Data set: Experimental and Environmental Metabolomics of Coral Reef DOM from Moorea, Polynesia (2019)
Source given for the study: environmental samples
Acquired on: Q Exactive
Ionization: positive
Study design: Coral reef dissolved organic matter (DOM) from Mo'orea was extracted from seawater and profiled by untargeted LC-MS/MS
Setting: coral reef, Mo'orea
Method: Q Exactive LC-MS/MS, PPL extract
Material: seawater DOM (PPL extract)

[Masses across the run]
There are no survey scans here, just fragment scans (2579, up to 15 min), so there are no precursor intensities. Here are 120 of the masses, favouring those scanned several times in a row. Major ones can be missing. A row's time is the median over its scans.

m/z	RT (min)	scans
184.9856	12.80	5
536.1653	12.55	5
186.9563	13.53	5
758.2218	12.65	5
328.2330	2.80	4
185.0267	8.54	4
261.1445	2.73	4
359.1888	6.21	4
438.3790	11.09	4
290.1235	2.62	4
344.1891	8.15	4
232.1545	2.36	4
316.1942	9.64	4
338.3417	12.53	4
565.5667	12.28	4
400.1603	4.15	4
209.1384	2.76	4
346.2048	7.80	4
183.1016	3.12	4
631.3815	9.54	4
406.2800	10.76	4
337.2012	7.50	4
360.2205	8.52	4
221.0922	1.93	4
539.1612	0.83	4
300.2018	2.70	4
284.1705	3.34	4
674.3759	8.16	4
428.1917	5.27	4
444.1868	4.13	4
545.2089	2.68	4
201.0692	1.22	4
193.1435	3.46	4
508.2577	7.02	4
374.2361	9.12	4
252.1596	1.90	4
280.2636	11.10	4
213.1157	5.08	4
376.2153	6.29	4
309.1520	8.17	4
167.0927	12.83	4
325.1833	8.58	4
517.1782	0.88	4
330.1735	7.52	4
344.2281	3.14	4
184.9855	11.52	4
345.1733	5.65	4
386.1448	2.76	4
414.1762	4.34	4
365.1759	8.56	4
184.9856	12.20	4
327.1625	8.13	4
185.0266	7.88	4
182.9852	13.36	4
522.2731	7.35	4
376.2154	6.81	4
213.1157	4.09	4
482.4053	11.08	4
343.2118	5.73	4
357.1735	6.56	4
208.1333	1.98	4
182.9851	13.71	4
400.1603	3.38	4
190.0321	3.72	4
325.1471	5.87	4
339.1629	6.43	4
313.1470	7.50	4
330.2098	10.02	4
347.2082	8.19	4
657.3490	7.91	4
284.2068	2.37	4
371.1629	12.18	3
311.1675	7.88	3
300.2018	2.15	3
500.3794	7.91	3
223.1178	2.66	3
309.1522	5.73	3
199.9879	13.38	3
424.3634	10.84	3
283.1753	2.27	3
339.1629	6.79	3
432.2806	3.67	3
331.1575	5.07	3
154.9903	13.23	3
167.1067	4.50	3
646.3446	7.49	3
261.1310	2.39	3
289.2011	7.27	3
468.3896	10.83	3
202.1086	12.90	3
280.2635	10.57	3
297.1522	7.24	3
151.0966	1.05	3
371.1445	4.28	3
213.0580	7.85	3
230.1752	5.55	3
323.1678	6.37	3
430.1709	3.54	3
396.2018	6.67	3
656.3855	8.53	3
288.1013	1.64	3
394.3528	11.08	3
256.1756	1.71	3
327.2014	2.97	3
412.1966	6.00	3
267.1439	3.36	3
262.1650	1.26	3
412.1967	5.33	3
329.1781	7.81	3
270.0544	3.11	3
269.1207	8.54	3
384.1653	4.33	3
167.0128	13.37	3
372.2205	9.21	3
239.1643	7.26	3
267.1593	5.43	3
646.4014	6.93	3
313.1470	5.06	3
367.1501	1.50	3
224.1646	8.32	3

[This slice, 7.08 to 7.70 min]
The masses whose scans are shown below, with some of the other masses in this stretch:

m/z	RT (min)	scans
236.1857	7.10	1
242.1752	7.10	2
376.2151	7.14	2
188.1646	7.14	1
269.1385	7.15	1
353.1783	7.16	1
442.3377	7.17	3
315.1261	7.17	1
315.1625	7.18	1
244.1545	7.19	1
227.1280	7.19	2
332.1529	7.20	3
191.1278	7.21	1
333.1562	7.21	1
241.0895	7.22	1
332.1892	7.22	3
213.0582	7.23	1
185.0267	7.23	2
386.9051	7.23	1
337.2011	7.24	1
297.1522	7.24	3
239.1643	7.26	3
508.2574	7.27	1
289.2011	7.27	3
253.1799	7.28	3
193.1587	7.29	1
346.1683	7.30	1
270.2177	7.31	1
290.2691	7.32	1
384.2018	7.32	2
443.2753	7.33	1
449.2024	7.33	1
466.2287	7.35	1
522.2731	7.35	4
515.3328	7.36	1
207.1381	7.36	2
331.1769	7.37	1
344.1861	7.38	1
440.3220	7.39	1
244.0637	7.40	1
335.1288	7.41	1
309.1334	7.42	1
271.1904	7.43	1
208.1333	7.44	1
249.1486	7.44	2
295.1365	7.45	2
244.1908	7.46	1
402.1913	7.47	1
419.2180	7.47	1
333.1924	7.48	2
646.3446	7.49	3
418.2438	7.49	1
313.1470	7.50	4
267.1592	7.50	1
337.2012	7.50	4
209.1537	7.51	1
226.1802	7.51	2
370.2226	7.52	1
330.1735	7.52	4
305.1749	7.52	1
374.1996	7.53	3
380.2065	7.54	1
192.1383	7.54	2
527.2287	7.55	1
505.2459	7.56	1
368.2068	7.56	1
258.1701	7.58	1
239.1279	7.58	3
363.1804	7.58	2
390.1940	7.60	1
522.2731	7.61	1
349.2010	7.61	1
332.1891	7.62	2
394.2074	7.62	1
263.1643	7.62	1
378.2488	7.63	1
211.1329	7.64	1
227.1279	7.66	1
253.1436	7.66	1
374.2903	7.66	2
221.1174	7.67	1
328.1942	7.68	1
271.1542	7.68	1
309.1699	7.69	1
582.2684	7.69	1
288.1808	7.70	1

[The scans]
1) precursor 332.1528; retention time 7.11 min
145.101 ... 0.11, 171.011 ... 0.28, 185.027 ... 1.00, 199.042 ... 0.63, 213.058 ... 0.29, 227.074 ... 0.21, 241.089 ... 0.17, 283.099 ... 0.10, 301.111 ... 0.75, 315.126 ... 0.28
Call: Peaks explained: 301.111 C14H21O5S+, 213.058 C10H13O3S+, 199.042 C9H11O3S+, 185.027 C8H9O3S+. Ion C15H26NO5S+, likely [M+NH4]+ of C15H22O5S; structure open.

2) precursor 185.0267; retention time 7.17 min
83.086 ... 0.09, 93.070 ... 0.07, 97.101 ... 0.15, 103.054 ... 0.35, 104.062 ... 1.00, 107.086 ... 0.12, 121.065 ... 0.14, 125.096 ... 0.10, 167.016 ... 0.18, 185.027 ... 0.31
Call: Ion formula C8H9O3S+; adduct and structure open. Possibly formed in the source.

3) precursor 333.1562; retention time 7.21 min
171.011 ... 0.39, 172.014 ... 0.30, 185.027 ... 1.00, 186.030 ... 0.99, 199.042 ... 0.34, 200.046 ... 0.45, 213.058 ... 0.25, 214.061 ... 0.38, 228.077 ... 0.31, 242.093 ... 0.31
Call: Ion formula probably C15H26NO5S+. The selected precursor is its M+1 isotope peak.

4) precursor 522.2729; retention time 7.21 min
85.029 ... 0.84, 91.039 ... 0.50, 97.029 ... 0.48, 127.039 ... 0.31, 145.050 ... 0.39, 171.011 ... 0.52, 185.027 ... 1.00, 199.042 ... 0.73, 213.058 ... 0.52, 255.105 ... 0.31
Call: Ion C24H44NO9S+, likely [M+NH4]+ of C24H40O9S; structure open. This scan alone may not settle the call.

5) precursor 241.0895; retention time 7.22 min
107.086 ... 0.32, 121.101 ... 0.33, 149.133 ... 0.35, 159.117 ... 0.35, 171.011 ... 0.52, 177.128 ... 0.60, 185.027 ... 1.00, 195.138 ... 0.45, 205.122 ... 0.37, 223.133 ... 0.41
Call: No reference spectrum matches. Ranked ion formulas (unconfirmed): C12H17O3S+, score 0.50. Losses from the precursor: C4H8 to 185.027. By mass alone: 159.117 C12H15+, 149.133 C11H17+, 121.101 C9H13+, 107.086 C8H11+.

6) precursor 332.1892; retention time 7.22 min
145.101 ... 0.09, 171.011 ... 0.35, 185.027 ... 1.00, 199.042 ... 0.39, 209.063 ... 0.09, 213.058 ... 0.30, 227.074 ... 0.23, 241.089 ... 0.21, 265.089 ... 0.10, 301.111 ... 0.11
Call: Ion formula probably C16H30NO4S+. Some main peaks are unassigned, so the spectrum may be mixed.

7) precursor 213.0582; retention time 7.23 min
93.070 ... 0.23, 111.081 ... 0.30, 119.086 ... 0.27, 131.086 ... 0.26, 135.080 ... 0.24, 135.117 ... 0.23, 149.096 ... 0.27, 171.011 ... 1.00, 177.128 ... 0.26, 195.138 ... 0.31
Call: Ion formula probably C10H13O3S+. Possibly formed in the source.

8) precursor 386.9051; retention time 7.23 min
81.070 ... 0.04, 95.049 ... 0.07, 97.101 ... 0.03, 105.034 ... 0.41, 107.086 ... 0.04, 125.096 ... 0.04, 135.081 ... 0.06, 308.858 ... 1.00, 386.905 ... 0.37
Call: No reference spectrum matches. No formula scored well. Losses from the precursor: C6H6 to 308.858. By mass alone: 135.081 C9H11O+, 95.049 C6H7O+.

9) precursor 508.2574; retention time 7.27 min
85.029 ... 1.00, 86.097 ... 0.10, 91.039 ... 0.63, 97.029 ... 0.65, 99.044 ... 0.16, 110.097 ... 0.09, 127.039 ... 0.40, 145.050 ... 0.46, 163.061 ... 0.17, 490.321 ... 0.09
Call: Fragments: 145.050 C6H9O4+, 97.029 C5H5O2+, 91.039 C3H7O3+, 85.029 C4H5O2+. Ion formula probably C23H42NO9S+.
Possible structures for C23H38O9S [M+NH4]+ (probability):
  O=S(=O)(O)c1ccc(CCCCCCCCCCCOC2OC(CO)C(O)C(O)C2O)cc1 (in silico), p=0.16
  other, p=0.84

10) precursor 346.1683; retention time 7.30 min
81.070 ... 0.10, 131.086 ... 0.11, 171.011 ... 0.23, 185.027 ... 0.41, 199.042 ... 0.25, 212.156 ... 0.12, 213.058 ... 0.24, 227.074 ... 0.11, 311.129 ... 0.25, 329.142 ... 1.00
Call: Ion formula probably C16H28NO5S+.

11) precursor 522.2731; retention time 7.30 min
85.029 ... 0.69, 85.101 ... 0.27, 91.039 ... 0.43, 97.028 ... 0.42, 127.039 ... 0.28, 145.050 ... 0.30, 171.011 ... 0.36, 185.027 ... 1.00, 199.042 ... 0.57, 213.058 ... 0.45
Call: Ion C24H44NO9S+, likely [M+NH4]+ of C24H40O9S; structure open. This scan alone may not settle the call.

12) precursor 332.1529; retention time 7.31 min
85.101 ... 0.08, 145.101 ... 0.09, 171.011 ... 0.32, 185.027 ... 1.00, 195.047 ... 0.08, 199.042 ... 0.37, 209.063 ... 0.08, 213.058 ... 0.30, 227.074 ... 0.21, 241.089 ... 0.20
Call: Ion C15H26NO5S+, likely [M+NH4]+ of C15H22O5S; structure open.

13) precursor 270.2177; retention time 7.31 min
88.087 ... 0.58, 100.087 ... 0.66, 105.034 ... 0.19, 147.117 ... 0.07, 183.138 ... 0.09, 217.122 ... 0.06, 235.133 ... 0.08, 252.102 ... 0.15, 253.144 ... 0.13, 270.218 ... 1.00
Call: Fragment formulas: 183.138 C11H19O2+, 105.034 C7H5O+, 100.087 C4H10N3+, 88.087 C3H10N3+. Ion C14H28N3O2+, likely [M+H]+ of C14H27N3O2; structure open.

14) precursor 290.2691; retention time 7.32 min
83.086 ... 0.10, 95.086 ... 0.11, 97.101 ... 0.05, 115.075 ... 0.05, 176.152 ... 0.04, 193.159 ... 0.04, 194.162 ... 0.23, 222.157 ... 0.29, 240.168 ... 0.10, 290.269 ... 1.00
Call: Ion formula C16H36NO3+; adduct and structure open. This scan alone may not settle the call.

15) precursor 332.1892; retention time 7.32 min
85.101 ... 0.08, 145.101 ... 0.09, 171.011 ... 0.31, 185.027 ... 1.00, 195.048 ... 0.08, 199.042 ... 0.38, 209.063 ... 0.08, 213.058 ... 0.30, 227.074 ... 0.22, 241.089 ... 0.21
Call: Fragment formulas: 171.011 C7H7O3S+, 145.101 C11H13+. Ion formula probably C16H30NO4S+. Some main peaks are unassigned, so the spectrum may be mixed.

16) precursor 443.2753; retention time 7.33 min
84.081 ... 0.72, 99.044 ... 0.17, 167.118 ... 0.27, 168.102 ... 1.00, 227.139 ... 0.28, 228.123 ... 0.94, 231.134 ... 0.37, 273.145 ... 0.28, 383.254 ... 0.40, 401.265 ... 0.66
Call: Ion C22H39N2O7+, likely [M+H]+ of C22H38N2O7; structure open. Likely class: Carboxylic acids and derivatives.

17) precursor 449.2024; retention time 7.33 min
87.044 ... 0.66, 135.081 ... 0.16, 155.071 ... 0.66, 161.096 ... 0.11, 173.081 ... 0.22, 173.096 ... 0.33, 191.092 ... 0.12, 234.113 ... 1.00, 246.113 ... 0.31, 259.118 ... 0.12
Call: Fragment formulas: 155.071 C8H11O3+, 87.044 C4H7O2+. Ion formula C20H33O11+; adduct and structure open. Likely class: Carboxylic acids and derivatives.

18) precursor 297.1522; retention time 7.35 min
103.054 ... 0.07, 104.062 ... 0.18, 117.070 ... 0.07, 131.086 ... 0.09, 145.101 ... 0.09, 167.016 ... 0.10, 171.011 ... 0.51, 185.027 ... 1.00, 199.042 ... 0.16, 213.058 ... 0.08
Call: Assigned product ions: 185.027 C8H9O3S+, 171.011 C7H7O3S+. Ion formula C16H25O3S+; adduct and structure open.

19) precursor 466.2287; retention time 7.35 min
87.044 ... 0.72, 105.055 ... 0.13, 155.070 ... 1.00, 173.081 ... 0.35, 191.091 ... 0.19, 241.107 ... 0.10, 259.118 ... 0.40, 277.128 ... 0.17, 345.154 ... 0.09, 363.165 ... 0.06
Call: [M+NH4]+ of C20H32O11, probably CC(O)CC(=O)OC(C)CC(=O)OC(C)CC(=O)OC(C)CC(=O)OC(C)CC(=O)O. Likely class: Carboxylic acids and derivatives.
Possible structures for C20H32O11 [M+NH4]+ (probability):
  CC(O)CC(=O)OC(C)CC(=O)OC(C)CC(=O)OC(C)CC(=O)OC(C)CC(=O)O, p=0.74
  other, p=0.26

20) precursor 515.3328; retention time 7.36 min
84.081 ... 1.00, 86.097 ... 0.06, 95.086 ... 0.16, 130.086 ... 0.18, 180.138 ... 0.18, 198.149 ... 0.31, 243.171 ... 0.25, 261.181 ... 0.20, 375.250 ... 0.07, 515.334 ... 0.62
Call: Ion C26H47N2O8+, likely [M+H]+ of C26H46N2O8; structure open. Likely class: Carboxylic acids and derivatives.

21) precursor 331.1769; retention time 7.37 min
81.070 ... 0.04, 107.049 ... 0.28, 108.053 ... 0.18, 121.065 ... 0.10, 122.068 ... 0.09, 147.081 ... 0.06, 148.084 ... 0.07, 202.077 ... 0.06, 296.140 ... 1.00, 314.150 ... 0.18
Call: Ion formula C16H28NO4S+; adduct and structure open. The selected precursor is its M+1 isotope peak.

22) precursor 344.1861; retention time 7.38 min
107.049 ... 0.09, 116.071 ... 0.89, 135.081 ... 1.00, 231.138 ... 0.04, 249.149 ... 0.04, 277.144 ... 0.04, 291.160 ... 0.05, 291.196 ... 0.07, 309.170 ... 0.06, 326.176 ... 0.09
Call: Ion formula C20H26NO4+; adduct and structure open. Likely class: Benzene and substituted derivatives.

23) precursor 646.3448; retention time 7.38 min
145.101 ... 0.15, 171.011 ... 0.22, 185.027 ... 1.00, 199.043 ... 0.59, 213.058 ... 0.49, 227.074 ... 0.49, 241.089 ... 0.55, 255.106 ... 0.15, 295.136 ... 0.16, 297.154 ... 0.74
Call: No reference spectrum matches. No formula scored well. By mass alone: 145.101 C11H13+.

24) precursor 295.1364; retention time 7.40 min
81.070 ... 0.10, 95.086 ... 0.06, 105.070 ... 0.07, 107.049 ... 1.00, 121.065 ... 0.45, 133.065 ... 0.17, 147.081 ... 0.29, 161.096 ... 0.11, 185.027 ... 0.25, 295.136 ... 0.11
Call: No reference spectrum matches. Ranked ion formulas (unconfirmed): C16H23O3S+, score 0.88. Assuming C16H23O3S+: fragments: 185.027 C8H9O3S+, 161.096 C11H13O+, 147.081 C10H11O+, 133.065 C9H9O+, 121.065 C8H9O+, 107.049 C7H7O+.

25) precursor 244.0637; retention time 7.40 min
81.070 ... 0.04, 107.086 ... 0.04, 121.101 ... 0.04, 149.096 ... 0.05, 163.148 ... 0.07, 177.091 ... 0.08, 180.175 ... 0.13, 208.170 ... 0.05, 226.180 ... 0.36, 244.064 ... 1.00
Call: Ion formula probably C10H14NO4S+. The call may need more than this one scan.

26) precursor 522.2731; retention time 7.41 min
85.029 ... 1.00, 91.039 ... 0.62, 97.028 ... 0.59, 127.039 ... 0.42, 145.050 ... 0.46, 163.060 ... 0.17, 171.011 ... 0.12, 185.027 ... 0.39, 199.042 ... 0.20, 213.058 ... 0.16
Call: Ion C24H44NO9S+, likely [M+NH4]+ of C24H40O9S; structure open.

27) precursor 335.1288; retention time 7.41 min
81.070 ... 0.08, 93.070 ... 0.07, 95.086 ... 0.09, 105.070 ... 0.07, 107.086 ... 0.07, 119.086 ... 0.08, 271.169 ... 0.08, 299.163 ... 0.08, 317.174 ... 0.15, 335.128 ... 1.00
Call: Ion formula probably C16H24NaO4S+. Another ion of the same compound would help confirm this.

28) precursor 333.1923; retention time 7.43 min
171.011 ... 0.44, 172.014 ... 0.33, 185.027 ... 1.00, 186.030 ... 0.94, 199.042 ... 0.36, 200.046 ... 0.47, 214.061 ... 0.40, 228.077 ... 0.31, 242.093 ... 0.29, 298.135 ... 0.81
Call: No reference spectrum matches. No formula scored well.

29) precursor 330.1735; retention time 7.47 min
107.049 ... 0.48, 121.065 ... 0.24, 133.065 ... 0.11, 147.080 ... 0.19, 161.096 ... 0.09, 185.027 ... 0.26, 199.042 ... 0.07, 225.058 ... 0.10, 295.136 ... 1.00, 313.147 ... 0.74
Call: Ion formula C16H28NO4S+; adduct and structure open.

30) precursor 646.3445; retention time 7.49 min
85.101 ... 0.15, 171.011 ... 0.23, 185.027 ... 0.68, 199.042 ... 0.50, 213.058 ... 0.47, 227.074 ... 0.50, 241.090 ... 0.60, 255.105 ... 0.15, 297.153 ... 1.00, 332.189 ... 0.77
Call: Ion C32H56NO8S2+, likely [2M+NH4]+ of C16H26O4S; structure open. Another ion of the same compound would help confirm this.

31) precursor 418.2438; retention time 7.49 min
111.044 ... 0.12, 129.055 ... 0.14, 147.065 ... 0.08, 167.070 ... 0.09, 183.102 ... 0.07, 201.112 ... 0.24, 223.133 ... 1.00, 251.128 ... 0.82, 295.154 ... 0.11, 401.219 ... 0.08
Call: Tentatively (AA-BD)2 cylic, O=C1CCCCC(=O)OCCCCOC(=O)CCCCC(=O)OCCCCO1 or a related isomer (C20H32O8, [M+NH4]+).

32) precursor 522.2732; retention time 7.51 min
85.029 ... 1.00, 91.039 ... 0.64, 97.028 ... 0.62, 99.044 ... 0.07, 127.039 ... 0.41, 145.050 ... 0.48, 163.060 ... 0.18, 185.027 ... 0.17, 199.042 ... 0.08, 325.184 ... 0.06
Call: Ion C24H44NO9S+, likely [M+NH4]+ of C24H40O9S; structure open.

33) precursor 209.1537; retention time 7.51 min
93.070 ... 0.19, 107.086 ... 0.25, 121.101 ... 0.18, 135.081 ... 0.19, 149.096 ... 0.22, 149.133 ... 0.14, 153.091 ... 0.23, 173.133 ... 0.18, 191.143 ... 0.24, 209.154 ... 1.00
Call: Ion formula C13H21O2+; adduct and structure open.

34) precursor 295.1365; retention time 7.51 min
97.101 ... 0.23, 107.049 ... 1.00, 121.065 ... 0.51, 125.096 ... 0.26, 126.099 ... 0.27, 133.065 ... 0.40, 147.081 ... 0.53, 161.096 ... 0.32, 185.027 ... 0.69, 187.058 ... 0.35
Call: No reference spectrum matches. Ranked ion formulas (unconfirmed): C16H23O3S+, score 0.61. By mass alone: 125.096 C8H13O+, 121.065 C8H9O+, 107.049 C7H7O+, 97.101 C7H13+.

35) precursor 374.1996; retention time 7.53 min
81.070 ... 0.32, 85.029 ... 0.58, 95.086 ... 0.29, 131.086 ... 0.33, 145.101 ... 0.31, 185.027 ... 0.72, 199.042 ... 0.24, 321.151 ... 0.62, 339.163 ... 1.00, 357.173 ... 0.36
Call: Fragment formulas: 339.163 C18H27O4S+, 321.151 C18H25O3S+, 185.027 C8H9O3S+. Ion C18H32NO5S+, likely [M+NH4]+ of C18H28O5S; structure open.

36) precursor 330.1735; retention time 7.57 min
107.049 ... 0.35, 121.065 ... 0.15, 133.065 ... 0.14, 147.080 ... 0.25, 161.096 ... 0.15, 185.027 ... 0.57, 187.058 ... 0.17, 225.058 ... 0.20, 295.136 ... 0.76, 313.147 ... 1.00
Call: Assigned product ions: 313.147 C16H25O4S+, 295.136 C16H23O3S+, 185.027 C8H9O3S+, 161.096 C11H13O+, 147.080 C10H11O+, 107.049 C7H7O+. Ion formula C16H28NO4S+; adduct and structure open.

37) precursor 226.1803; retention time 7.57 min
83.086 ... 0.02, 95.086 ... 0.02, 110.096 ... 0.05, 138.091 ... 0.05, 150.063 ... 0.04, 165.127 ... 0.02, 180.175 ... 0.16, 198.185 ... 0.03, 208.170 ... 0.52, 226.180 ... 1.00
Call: Fragment formulas: 208.170 C13H22NO+, 180.175 C12H22N+, 110.096 C7H12N+. Ion C13H24NO2+, likely [M+H]+ of C13H23NO2; structure open.

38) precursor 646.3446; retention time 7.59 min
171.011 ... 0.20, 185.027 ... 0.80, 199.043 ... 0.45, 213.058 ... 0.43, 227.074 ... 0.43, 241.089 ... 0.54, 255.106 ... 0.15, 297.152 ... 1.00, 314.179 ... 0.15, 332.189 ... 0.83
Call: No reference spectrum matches. No formula scored well.

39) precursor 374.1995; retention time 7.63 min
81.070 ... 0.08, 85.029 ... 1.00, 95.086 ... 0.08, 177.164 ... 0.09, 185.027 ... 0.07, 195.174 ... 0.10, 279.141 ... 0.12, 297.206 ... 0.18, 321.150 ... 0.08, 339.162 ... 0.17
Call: Assigned product ions: 339.162 C18H27O4S+, 297.206 C17H29O4+, 279.141 C16H23O2S+, 195.174 C13H23O+, 177.164 C13H21+, 85.029 C4H5O2+. Ion C18H32NO5S+, likely [M+NH4]+ of C18H28O5S; structure open.

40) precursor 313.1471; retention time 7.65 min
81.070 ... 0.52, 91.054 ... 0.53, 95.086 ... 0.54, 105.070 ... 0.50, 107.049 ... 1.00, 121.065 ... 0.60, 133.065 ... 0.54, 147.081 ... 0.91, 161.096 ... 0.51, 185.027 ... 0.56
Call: Ion formula C16H25O4S+; adduct and structure open.

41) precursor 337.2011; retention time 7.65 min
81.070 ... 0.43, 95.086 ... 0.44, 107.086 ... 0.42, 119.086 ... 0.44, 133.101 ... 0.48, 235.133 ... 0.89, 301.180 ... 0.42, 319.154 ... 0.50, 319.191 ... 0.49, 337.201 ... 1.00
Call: Ion formula C19H29O5+; adduct and structure open.

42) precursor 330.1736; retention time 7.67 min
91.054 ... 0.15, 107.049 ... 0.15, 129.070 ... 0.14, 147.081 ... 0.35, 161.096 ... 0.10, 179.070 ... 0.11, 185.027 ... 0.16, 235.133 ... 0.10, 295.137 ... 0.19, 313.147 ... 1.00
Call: Assigned ions: 313.147 C16H25O4S+, 147.081 C10H11O+. Ion C16H28NO4S+, likely [M+NH4]+ of C16H24O4S; structure open.

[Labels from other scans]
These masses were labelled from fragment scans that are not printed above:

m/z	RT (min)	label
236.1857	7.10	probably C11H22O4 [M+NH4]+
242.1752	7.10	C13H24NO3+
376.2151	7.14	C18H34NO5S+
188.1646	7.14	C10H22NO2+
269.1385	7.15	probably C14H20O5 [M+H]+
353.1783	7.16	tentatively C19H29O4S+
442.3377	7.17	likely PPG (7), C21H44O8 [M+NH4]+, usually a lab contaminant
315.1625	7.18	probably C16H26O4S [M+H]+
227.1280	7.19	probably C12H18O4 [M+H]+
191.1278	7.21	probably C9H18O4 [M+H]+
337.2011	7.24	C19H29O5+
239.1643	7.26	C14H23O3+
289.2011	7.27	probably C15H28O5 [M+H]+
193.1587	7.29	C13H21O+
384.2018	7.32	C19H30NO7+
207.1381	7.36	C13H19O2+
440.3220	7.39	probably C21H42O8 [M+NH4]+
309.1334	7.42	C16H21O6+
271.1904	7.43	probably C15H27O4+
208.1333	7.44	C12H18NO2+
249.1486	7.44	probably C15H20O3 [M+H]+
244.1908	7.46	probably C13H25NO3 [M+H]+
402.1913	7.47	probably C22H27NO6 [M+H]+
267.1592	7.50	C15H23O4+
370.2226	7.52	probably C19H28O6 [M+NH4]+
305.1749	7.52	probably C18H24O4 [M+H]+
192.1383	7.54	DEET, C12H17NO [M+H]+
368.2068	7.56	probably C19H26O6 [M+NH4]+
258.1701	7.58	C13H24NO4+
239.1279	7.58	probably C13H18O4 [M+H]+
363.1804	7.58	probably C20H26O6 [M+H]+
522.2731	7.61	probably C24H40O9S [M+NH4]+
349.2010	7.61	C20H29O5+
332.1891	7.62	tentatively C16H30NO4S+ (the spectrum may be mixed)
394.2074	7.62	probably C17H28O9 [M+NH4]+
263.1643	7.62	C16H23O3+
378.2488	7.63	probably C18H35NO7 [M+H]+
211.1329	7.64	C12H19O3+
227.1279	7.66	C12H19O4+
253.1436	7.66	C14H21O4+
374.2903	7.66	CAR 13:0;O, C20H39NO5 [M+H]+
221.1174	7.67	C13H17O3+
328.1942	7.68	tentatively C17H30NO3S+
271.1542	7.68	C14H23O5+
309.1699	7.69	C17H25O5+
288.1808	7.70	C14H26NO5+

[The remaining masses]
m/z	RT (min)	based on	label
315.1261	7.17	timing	probably [M+H]+ of the molecule that gives 332.1529 (C15H22O5S)
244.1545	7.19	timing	probably [M+NH4]+ of the molecule that gives 227.1280 (C12H18O4)
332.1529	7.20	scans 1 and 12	probably C15H22O5S [M+NH4]+
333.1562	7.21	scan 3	perhaps an isotope peak of C15H26NO5S+
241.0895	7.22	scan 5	unassigned
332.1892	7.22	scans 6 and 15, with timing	probably [M+NH4]+ of the molecule that gives 315.1625 (C16H26O4S)
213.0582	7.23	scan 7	tentatively C10H13O3S+
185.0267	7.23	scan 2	C8H9O3S+
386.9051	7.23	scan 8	unassigned
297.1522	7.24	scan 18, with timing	probably [M+H-H2O]+ of the molecule that gives 315.1625 (C16H26O4S)
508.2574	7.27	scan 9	tentatively C23H42NO9S+
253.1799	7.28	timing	probably [M+H-2H2O]+ of the molecule that gives 289.2011 (C15H28O5)
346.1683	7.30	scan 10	tentatively C16H28NO5S+
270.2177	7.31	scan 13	probably C14H27N3O2 [M+H]+
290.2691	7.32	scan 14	probably C16H36NO3+
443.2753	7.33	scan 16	probably C22H38N2O7 [M+H]+
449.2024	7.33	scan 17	C20H33O11+
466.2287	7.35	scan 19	likely CC(O)CC(=O)OC(C)CC(=O)OC(C)CC(=O)OC(C)CC(=O)OC(C)CC(=O)O, C20H32O11 [M+NH4]+
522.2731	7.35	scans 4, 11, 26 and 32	probably C24H40O9S [M+NH4]+
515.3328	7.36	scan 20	probably C26H46N2O8 [M+H]+
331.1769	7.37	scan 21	perhaps an isotope peak of C16H28NO4S+
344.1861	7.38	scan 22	C20H26NO4+
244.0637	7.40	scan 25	tentatively C10H14NO4S+
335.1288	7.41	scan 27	tentatively C16H24NaO4S+
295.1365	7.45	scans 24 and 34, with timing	probably [M+H-H2O]+ of the molecule that gives 330.1735 (C16H24O4S)
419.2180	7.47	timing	probably [M+NH4]+ of the molecule that gives 402.1913 (C22H27NO6)
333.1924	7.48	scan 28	unassigned
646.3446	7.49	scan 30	probably C16H26O4S [2M+NH4]+
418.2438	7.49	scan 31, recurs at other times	tentatively (AA-BD)2 cylic or an isomer, C20H32O8 [M+NH4]+, usually a lab contaminant (perhaps background, or a peak's tail)
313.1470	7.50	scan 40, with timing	probably [M+H]+ of the molecule that gives 330.1735 (C16H24O4S)
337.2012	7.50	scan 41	C19H29O5+
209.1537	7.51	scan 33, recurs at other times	C13H21O2+ (perhaps background, or a peak's tail)
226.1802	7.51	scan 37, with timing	probably [M+H-H2O]+ of the molecule that gives 244.1908 (C13H25NO3)
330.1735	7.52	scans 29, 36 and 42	probably C16H24O4S [M+NH4]+
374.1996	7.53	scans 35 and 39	probably C18H28O5S [M+NH4]+
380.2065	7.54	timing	probably [M+NH4]+ of the molecule that gives 363.1804 (C20H26O6)
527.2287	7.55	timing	probably [M+Na]+ of the molecule that gives 522.2731 (C24H40O9S)
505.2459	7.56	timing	probably [M+H]+ of the molecule that gives 522.2731 (C24H40O9S)
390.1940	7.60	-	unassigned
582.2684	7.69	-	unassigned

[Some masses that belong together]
- At 7.18 min, 3 masses probably come from one molecule, C16H26O4S: 315.1625 [M+H]+, 332.1892 [M+NH4]+ and 297.1522 [M+H-H2O]+.
- At 7.19 min, 2 masses probably come from one molecule, C12H18O4: 227.1280 [M+H]+ and 244.1545 [M+NH4]+.
- At 7.20 min, 2 masses probably come from one molecule, C15H22O5S: 332.1529 [M+NH4]+ and 315.1261 [M+H]+.
- At 7.27 min, 2 masses probably come from one molecule, C15H28O5: 289.2011 [M+H]+ and 253.1799 [M+H-2H2O]+.
- At 7.46 min, 2 masses probably come from one molecule, C13H25NO3: 244.1908 [M+H]+ and 226.1802 [M+H-H2O]+.
- At 7.47 min, 2 masses probably come from one molecule, C22H27NO6: 402.1913 [M+H]+ and 419.2180 [M+NH4]+.
- At 7.52 min, 3 masses probably come from one molecule, C16H24O4S: 330.1735 [M+NH4]+, 313.1470 [M+H]+ and 295.1365 [M+H-H2O]+.
- At 7.58 min, 2 masses probably come from one molecule, C20H26O6: 363.1804 [M+H]+ and 380.2065 [M+NH4]+.
- At 7.61 min, 3 masses probably come from one molecule, C24H40O9S: 522.2731 [M+NH4]+, 505.2459 [M+H]+ and 527.2287 [M+Na]+.